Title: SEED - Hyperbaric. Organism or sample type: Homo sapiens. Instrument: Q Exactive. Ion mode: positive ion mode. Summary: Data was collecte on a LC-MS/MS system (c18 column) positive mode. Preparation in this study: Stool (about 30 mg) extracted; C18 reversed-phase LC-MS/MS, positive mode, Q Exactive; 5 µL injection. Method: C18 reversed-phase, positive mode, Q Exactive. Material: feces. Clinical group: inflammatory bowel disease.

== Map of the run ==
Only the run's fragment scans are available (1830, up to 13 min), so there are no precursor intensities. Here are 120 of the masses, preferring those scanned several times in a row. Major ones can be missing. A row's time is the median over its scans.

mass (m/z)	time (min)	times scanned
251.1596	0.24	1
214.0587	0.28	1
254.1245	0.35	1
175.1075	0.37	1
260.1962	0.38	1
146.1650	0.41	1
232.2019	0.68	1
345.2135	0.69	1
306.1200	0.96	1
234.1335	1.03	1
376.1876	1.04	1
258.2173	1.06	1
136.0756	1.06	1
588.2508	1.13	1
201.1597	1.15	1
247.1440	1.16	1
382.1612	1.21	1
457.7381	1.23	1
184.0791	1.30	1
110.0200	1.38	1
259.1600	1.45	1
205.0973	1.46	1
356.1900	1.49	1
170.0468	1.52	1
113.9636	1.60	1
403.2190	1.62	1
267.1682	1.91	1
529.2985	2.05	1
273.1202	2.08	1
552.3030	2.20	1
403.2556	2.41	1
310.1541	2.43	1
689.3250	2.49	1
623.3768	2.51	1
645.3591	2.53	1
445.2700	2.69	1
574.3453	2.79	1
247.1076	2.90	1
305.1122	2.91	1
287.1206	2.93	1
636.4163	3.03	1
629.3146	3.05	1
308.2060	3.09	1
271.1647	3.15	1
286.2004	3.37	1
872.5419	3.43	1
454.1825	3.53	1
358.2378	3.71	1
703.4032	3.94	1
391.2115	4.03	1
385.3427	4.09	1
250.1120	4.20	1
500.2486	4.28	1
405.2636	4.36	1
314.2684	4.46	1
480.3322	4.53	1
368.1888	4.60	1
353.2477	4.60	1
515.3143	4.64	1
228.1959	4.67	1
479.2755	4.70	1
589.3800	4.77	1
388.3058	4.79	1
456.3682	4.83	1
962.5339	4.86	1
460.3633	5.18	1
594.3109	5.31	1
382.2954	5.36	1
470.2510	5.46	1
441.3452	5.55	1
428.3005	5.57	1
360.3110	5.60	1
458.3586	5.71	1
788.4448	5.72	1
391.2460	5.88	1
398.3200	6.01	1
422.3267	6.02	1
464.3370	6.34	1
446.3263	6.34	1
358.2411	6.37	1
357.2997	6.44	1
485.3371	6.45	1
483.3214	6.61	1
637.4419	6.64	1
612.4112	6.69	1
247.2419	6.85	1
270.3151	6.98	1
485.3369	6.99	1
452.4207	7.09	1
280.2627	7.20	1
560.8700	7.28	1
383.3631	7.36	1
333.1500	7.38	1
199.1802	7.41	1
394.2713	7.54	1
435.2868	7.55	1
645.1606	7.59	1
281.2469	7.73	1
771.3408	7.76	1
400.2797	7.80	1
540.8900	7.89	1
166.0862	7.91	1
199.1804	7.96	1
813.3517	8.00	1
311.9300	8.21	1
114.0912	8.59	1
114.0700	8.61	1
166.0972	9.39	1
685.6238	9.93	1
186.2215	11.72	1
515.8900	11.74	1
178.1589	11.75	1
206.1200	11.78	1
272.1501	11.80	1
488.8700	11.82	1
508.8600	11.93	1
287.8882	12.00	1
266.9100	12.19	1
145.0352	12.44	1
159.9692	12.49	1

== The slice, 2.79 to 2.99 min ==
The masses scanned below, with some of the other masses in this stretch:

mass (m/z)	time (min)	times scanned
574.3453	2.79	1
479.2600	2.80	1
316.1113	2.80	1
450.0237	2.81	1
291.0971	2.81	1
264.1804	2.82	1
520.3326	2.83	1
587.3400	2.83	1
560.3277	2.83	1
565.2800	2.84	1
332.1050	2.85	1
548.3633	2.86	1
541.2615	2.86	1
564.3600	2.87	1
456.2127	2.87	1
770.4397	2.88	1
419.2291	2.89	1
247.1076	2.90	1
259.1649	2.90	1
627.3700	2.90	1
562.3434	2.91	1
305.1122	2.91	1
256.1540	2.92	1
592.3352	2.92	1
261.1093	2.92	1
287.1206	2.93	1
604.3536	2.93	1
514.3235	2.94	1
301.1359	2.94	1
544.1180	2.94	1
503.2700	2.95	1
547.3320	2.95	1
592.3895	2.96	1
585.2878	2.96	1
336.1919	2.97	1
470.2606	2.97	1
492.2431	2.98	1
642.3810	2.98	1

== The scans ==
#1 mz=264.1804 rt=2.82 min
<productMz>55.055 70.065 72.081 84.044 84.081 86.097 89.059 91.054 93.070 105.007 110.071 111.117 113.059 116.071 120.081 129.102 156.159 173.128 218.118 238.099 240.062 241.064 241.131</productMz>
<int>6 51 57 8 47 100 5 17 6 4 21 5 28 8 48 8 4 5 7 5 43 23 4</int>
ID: Tentative composition C12H26NO5+. (p = 0.62).
Annotated peaks: 55.055 C4H7+; 70.065 C4H8N+; 72.081 C4H10N+; 84.044 C4H6NO+; 84.081 C5H10N+; 86.097 C5H12N+; 89.059 C4H9O2+; 91.054 C7H7+; 93.070 C7H9+; 111.117 C8H15+; 113.059 C6H9O2+; 116.071 C5H10NO2+; 120.081 C8H10N+

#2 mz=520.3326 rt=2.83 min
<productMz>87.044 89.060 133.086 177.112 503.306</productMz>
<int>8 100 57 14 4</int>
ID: undecaethylene glycol, C22H46O12, [M+NH4]+, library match (level 2). SMILES OCCOCCOCCOCCOCCOCCOCCOCCOCCOCCOCCO.
Annotated peaks: 87.044 C4H7O2+; 89.060 C4H9O2+ (*CCOCCO); 133.086 C6H13O3+ (*CCOCCOCCO); 177.112 C8H17O4+ (*CCOCCOCCOCCO); 503.306 C22H47O12+ (loss of NH3)

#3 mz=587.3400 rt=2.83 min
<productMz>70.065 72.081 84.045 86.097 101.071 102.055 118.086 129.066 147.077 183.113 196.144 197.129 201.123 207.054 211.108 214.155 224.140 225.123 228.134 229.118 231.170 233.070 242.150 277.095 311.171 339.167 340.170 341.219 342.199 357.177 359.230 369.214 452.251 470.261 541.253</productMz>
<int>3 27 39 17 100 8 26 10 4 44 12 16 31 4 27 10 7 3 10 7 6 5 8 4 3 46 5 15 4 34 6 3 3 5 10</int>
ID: C26H47N6O9+; most likely C26H46N6O9 as [M+H]+. No structure assigned. (p = 0.96).
Annotated peaks: 72.081 C4H10N+; 84.045 C4H6NO+; 86.097 C5H12N+; 101.071 C4H9N2O+; 102.055 C4H8NO2+; 118.086 C5H12NO2+; 129.066 C5H9N2O2+; 183.113 C9H15N2O2+; 196.144 C10H18N3O+; 197.129 C10H17N2O2+; 201.123 C9H17N2O3+; 211.108 C10H15N2O3+; 214.155 C10H20N3O2+; 224.140 C11H18N3O2+; 228.134 C10H18N3O3+; 229.118 C10H17N2O4+; 231.170 C11H23N2O3+; 242.150 C11H20N3O3+; 339.167 C15H23N4O5+; 341.219 C16H29N4O4+; 357.177 C15H25N4O6+; 359.230 C16H31N4O5+; 470.261 C21H36N5O7+

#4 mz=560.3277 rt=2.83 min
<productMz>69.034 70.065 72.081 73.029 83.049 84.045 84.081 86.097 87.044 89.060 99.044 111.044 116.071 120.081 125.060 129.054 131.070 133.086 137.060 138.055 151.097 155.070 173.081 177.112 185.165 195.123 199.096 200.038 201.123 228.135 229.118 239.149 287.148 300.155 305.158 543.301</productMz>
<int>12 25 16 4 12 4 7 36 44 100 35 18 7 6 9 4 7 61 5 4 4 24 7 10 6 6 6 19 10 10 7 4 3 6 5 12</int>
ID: The ion is C24H50NO13+. (p = 0.99).
Annotated peaks: 69.034 C4H5O+; 73.029 C3H5O2+; 83.049 C5H7O+; 87.044 C4H7O2+; 89.060 C4H9O2+; 99.044 C5H7O2+; 111.044 C6H7O2+; 125.060 C7H9O2+; 131.070 C6H11O3+; 133.086 C6H13O3+; 137.060 C8H9O2+; 155.070 C8H11O3+; 173.081 C8H13O4+; 177.112 C8H17O4+; 195.123 C8H19O5+; 199.096 C10H15O4+; 305.158 C14H25O7+; 543.301 C24H47O13+ (loss of NH3)

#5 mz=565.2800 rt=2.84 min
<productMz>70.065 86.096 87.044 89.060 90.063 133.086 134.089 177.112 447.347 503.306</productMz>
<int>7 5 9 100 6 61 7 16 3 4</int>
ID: C24H46NaO13+; most likely C24H46O13 as [M+Na]+. No structure assigned. This ion alone may not settle the call. (p = 0.80).
Annotated peaks: 87.044 C4H7O2+; 89.060 C4H9O2+; 133.086 C6H13O3+; 177.112 C8H17O4+

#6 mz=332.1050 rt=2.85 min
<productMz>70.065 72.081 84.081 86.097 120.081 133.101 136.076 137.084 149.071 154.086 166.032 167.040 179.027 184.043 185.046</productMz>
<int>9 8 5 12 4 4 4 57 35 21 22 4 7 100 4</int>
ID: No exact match. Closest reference: 5-hydroxyomeprazole, COc1ccc2[nH]c(S(=O)Cc3ncc(CO)c(OC)c3C)nc2c1 ([M+H]+ 362.1169), shifted by -30.0106 (-CH2O). Likely C16H17N3O3S, observed as [M+H]+. Treat the relationship as a lead only.
Annotated peaks: 136.076 C8H10NO+; 137.084 C8H11NO+•; 149.071 C8H9N2O+; 154.086 C8H12NO2+; 166.032 C8H8NOS+; 179.027 C8H7N2OS+; 184.043 C8H10NO2S+

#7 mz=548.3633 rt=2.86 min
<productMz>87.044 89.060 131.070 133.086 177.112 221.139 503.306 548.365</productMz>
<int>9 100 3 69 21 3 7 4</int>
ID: C24H54NO12+; most likely C24H50O12 as [M+NH4]+. No structure assigned. (p = 0.95). Class: Organooxygen compounds.
Annotated peaks: 87.044 C4H7O2+; 89.060 C4H9O2+; 133.086 C6H13O3+; 177.112 C8H17O4+; 503.306 C22H47O12+ (loss of C2H7N); 548.365 C24H54NO12+ precursor
Candidates for C24H50O12 [M+NH4]+, with the chance of each: CCOCCOCCOCCOCCOCCOCCOCCOCCOCCOCCOCCO (in silico) (0.13); other (0.87)

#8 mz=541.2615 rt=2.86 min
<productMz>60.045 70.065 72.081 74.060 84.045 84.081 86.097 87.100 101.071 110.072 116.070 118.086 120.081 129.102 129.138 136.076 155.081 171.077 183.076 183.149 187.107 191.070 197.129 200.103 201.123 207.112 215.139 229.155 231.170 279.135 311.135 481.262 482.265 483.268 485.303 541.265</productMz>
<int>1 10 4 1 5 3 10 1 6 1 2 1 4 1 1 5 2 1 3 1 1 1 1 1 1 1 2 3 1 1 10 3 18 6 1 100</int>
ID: Appears at about the same time as scan 2, and together they fit one molecule, C22H46O12, as [M+NH4]+ there and [M+K]+ here. From this scan alone: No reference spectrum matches. Formula: undetermined. Fragments with one fitting formula: 155.081 C7H11N2O2+, 136.076 C8H10NO+, 129.138 C7H17N2+, 129.102 C6H13N2O+, 120.081 C8H10N+, 118.086 C5H12NO2+, 116.070 C5H10NO2+, 101.071 C4H9N2O+, 86.097 C5H12N+, 84.081 C5H10N+, 84.045 C4H6NO+, 72.081 C4H10N+, 70.065 C4H8N+.

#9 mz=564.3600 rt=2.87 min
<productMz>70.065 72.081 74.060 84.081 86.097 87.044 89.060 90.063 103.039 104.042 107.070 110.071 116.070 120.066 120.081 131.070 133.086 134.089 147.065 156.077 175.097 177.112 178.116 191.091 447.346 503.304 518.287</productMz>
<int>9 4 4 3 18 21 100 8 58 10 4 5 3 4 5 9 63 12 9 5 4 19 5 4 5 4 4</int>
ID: Tentatively dodecaethylene glycol, OCCOCCOCCOCCOCCOCCOCCOCCOCCOCCOCCOCCO (C24H50O13, [M+NH4]+). (p = 0.67).
Annotated peaks: 87.044 C4H7O2+; 89.060 C4H9O2+; 103.039 C4H7O3+; 131.070 C6H11O3+; 133.086 C6H13O3+; 147.065 C6H11O4+; 177.112 C8H17O4+
Candidates for C24H50O13 [M+NH4]+, with the chance of each: dodecaethylene glycol, OCCOCCOCCOCCOCCOCCOCCOCCOCCOCCOCCOCCO (0.67); COC(COCCOCCOCCOCCOCCOCCOCCOCCOCCOCCO)OC (0.04); OCCOCCOCCOCCOCCOCCCCOCCOCCOCCOCCOCCOO (0.03); other (0.26)

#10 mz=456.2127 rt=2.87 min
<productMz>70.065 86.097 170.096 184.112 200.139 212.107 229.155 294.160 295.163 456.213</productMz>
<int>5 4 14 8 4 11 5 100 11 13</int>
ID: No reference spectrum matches. Tentative formulas, best first: C24H30N3O6+ 0.79. If right, neutral C24H29N3O6, [M+H]+. Under C24H30N3O6+: assigned ions: 294.160 C18H20N3O+, 229.155 C11H21N2O3+, 212.107 C14H14NO+, 200.139 C9H18N3O2+, 184.112 C13H14N+, 170.096 C12H12N+, 70.065 C4H8N+. Mass differences fit C6H10O5 to 294.160.

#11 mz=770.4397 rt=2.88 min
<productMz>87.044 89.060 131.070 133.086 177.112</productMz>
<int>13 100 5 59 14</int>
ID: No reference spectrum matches. Formula: undetermined. Fragments with one fitting formula: 133.086 C6H13O3+, 89.060 C4H9O2+, 87.044 C4H7O2+.

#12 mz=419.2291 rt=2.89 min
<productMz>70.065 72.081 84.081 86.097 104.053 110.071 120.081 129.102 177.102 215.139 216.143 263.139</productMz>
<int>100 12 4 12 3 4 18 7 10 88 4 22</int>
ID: C21H31N4O5+; most likely C21H30N4O5 as [M+H]+. No structure assigned. (p = 0.98).
Annotated peaks: 70.065 C4H8N+; 72.081 C4H10N+; 84.081 C5H10N+; 86.097 C5H12N+; 110.071 C5H8N3+; 120.081 C8H10N+; 129.102 C6H13N2O+; 177.102 C10H13N2O+; 215.139 C10H19N2O3+; 263.139 C14H19N2O3+
Candidates for C21H30N4O5 [M+H]+, with the chance of each: CC(C)C(NC(=O)C1CCCN1C(=O)C(Cc1ccccc1)NC(=O)CN)C(=O)O (in silico) (0.22); other (0.78)

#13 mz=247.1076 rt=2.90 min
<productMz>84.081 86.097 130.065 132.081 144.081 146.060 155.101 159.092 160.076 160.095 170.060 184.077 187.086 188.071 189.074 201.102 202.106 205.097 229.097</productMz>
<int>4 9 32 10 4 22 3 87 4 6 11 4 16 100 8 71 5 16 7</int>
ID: C13H14N2O3, seen as [M+H]+. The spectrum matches N-Acetyltryptophan, CC(O)=NC(Cc1c[nH]c2ccccc12)C(=O)O (MSI level 2).
Annotated peaks: 130.065 C9H8N+ indolylmethyl (quinolinium); 132.081 C9H10N+ (*Cc1c[nH]c2ccccc12); 144.081 C10H10N+; 146.060 C9H8NO+; 159.092 C10H11N2+ tryptophan immonium; 160.076 C10H10NO+ (loss of C3H5NO2); 170.060 C11H8NO+ (loss of C2H7NO2); 184.077 C12H10NO+ (loss of CH5NO2); 187.086 C11H11N2O+ (loss of C2H4O2); 188.071 C11H10NO2+ (*C(Cc1c[nH]c2ccccc12)C(=O)O); 201.102 C12H13N2O+ (loss of CH2O2); 205.097 C11H13N2O2+ (loss of C2H2O); 229.097 C13H13N2O2+ (loss of H2O)

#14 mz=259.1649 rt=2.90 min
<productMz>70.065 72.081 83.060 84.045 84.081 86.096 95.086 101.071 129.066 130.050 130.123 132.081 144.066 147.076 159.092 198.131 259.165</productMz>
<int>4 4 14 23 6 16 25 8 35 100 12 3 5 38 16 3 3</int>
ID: [M+H]+ of C12H22N2O4; a weak lead is 4-methylhexanoylglutamine, CCC(C)CCC(=O)NC(CCC(N)=O)C(=O)O or something close to it. (p = 0.52).
Annotated peaks: 72.081 C4H10N+; 83.060 C4H7N2+; 84.045 C4H6NO+; 84.081 C5H10N+; 86.096 C5H12N+; 95.086 C7H11+; 101.071 C4H9N2O+; 129.066 C5H9N2O2+; 130.050 C5H8NO3+; 130.123 C7H16NO+; 144.066 C6H10NO3+; 147.076 C5H11N2O3+; 159.092 C10H11N2+; 259.165 C12H23N2O4+ precursor

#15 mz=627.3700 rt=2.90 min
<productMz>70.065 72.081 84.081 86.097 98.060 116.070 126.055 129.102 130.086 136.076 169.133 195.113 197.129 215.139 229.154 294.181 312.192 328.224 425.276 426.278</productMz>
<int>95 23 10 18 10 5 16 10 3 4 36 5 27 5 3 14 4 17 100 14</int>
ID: C29H51N6O9+; most likely C29H50N6O9 as [M+H]+. No structure assigned. (p = 0.71).
Annotated peaks: 70.065 C4H8N+; 72.081 C4H10N+; 84.081 C5H10N+; 86.097 C5H12N+; 98.060 C5H8NO+; 116.070 C5H10NO2+; 126.055 C6H8NO2+; 129.102 C6H13N2O+; 136.076 C8H10NO+; 169.133 C9H17N2O+; 195.113 C10H15N2O2+; 197.129 C10H17N2O2+; 215.139 C10H19N2O3+; 294.181 C15H24N3O3+; 328.224 C16H30N3O4+

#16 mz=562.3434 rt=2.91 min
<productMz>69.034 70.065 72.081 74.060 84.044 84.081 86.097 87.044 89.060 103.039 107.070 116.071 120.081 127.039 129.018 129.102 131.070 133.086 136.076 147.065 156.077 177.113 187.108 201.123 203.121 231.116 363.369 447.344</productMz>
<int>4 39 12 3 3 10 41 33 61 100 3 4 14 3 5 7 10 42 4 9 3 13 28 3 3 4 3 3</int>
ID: The ion is C24H52NO13+. (p = 1.00).
Annotated peaks: 87.044 C4H7O2+; 89.060 C4H9O2+; 103.039 C4H7O3+; 129.018 C5H5O4+; 131.070 C6H11O3+; 133.086 C6H13O3+; 147.065 C6H11O4+; 177.113 C8H17O4+; 231.116 C18H15+

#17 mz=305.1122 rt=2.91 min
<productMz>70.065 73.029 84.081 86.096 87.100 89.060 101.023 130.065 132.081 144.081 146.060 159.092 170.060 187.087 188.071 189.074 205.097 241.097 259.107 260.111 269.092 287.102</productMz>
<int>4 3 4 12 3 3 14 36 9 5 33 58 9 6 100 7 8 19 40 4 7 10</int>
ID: Level 2: 2-(3-carboxypropanoylamino)-3-indol-3-ylpropanoic acid | C15H16N2O5 | [M+H]+ | O=C(O)CCC(O)=NC(Cc1c[nH]c2ccccc12)C(=O)O.
Annotated peaks: 73.029 C3H5O2+; 101.023 C4H5O3+; 130.065 C9H8N+ indolylmethyl (quinolinium); 132.081 C9H10N+ (*Cc1c[nH]c2ccccc12); 144.081 C10H10N+; 146.060 C9H8NO+; 159.092 C10H11N2+ tryptophan immonium; 170.060 C11H8NO+; 187.087 C11H11N2O+; 188.071 C11H10NO2+ (*C(Cc1c[nH]c2ccccc12)C(=O)O); 205.097 C11H13N2O2+; 241.097 C14H13N2O2+ (loss of CH2O2 + H2O); 259.107 C14H15N2O3+ (loss of CH2O2); 269.092 C15H13N2O3+ (loss of 2 H2O); 287.102 C15H15N2O4+ (loss of H2O)

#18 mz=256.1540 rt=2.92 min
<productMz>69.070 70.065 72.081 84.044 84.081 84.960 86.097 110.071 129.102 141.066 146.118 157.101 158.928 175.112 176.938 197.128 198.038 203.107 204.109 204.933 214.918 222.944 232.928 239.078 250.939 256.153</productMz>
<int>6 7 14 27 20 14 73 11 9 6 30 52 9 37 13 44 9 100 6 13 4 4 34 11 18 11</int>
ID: Tentative composition C13H22NO4+. (p = 0.60).
Annotated peaks: 69.070 C5H9+; 157.101 C12H13+; 175.112 C12H15O+; 203.107 C13H15O2+ (loss of 2 H2O + NH3); 256.153 C13H22NO4+ precursor

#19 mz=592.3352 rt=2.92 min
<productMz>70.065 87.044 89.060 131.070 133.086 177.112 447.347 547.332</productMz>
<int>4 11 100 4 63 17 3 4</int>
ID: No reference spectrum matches. Formula: undetermined. Fragments with one fitting formula: 133.086 C6H13O3+, 89.060 C4H9O2+, 87.044 C4H7O2+.

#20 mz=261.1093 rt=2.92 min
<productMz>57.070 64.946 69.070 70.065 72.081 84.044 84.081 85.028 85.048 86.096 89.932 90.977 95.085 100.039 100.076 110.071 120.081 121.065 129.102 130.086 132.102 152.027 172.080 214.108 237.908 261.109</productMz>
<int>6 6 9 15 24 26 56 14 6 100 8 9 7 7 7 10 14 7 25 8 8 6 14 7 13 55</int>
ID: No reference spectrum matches. Tentative formulas, best first: C11H13N6O2+ 0.38. Fragments with one fitting formula: 132.102 C6H14NO2+, 121.065 C8H9O+, 120.081 C8H10N+, 110.071 C5H8N3+, 100.076 C5H10NO+, 100.039 C4H6NO2+, 95.085 C7H11+, 86.096 C5H12N+, 85.028 C4H5O2+, 84.081 C5H10N+, 84.044 C4H6NO+, 72.081 C4H10N+, 70.065 C4H8N+, 69.070 C5H9+, 57.070 C4H9+.

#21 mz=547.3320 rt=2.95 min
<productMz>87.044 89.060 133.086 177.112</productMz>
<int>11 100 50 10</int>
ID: Appears at about the same time as scan 9, and together they fit one molecule, C24H50O13, as [M+NH4]+ there and [M+H]+ here. [M+H]+ of C24H50O13, probably dodecaethylene glycol, OCCOCCOCCOCCOCCOCCOCCOCCOCCOCCOCCOCCO. (p = 0.84).
Annotated peaks: 87.044 C4H7O2+; 89.060 C4H9O2+ (*CCOCCO); 133.086 C6H13O3+ (*CCOCCOCCO); 177.112 C8H17O4+ (*CCOCCOCCOCCO)
Candidates for C24H50O13 [M+H]+, with the chance of each: dodecaethylene glycol, OCCOCCOCCOCCOCCOCCOCCOCCOCCOCCOCCOCCO (0.84); other (0.16)

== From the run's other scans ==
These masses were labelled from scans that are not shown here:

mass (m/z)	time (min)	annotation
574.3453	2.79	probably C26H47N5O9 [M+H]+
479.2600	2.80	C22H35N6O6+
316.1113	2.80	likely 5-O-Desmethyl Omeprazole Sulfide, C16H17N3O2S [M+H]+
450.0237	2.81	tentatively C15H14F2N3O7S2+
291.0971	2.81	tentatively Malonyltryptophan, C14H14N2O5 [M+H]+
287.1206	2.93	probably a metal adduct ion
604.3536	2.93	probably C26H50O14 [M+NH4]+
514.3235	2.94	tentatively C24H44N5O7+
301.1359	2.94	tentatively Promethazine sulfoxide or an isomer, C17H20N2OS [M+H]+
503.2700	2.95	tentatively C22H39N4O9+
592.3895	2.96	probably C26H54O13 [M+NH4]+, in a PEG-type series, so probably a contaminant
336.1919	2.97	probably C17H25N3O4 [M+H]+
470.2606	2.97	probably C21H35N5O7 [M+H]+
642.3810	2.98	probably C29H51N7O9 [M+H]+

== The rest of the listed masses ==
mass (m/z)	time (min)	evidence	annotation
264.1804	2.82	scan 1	tentatively C12H26NO5+
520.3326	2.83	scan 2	putatively undecaethylene glycol, C22H46O12 [M+NH4]+, usually a lab contaminant
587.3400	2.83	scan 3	probably C26H46N6O9 [M+H]+
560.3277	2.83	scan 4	C24H50NO13+
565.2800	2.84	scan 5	probably C24H46O13 [M+Na]+
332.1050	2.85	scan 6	probably C16H17N3O3S [M+H]+
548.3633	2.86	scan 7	probably C24H50O12 [M+NH4]+, in a PEG-type series, so probably a contaminant
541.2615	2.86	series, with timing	probably [M+K]+ of the molecule that gives 520.3326 (putatively undecaethylene glycol), usually a lab contaminant
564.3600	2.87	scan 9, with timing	probably [M+NH4]+ of the molecule that gives 547.3320 (likely dodecaethylene glycol), usually a lab contaminant
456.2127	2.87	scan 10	not assigned
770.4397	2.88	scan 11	not assigned
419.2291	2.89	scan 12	probably C21H30N4O5 [M+H]+
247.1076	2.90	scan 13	putatively N-Acetyltryptophan, C13H14N2O3 [M+H]+
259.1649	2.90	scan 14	tentatively 4-methylhexanoylglutamine or an isomer, C12H22N2O4 [M+H]+
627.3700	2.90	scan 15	probably C29H50N6O9 [M+H]+
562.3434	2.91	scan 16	C24H52NO13+
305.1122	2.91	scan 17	putatively 2-(3-carboxypropanoylamino)-3-indol-3-ylpropanoic acid, C15H16N2O5 [M+H]+
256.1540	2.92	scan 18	tentatively C13H22NO4+
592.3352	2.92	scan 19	not assigned
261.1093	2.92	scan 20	not assigned
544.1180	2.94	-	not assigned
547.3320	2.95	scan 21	likely dodecaethylene glycol, C24H50O13 [M+H]+, usually a lab contaminant
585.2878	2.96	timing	probably [M+K]+ of the molecule that gives 547.3320 (likely dodecaethylene glycol), usually a lab contaminant
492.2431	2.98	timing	probably [M+Na]+ of the molecule that gives 470.2606 (C21H35N5O7)

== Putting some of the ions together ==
- At 2.83 min, 2 masses probably come from one molecule, putatively undecaethylene glycol (C22H46O12), usually a lab contaminant: 520.3326 [M+NH4]+ and 541.2615 [M+K]+.
- At 2.95 min, 3 masses probably come from one molecule, likely dodecaethylene glycol (C24H50O13), usually a lab contaminant: 547.3320 [M+H]+, 564.3600 [M+NH4]+ and 585.2878 [M+K]+.
- At 2.97 min, 2 masses probably come from one molecule, C21H35N5O7: 470.2606 [M+H]+ and 492.2431 [M+Na]+.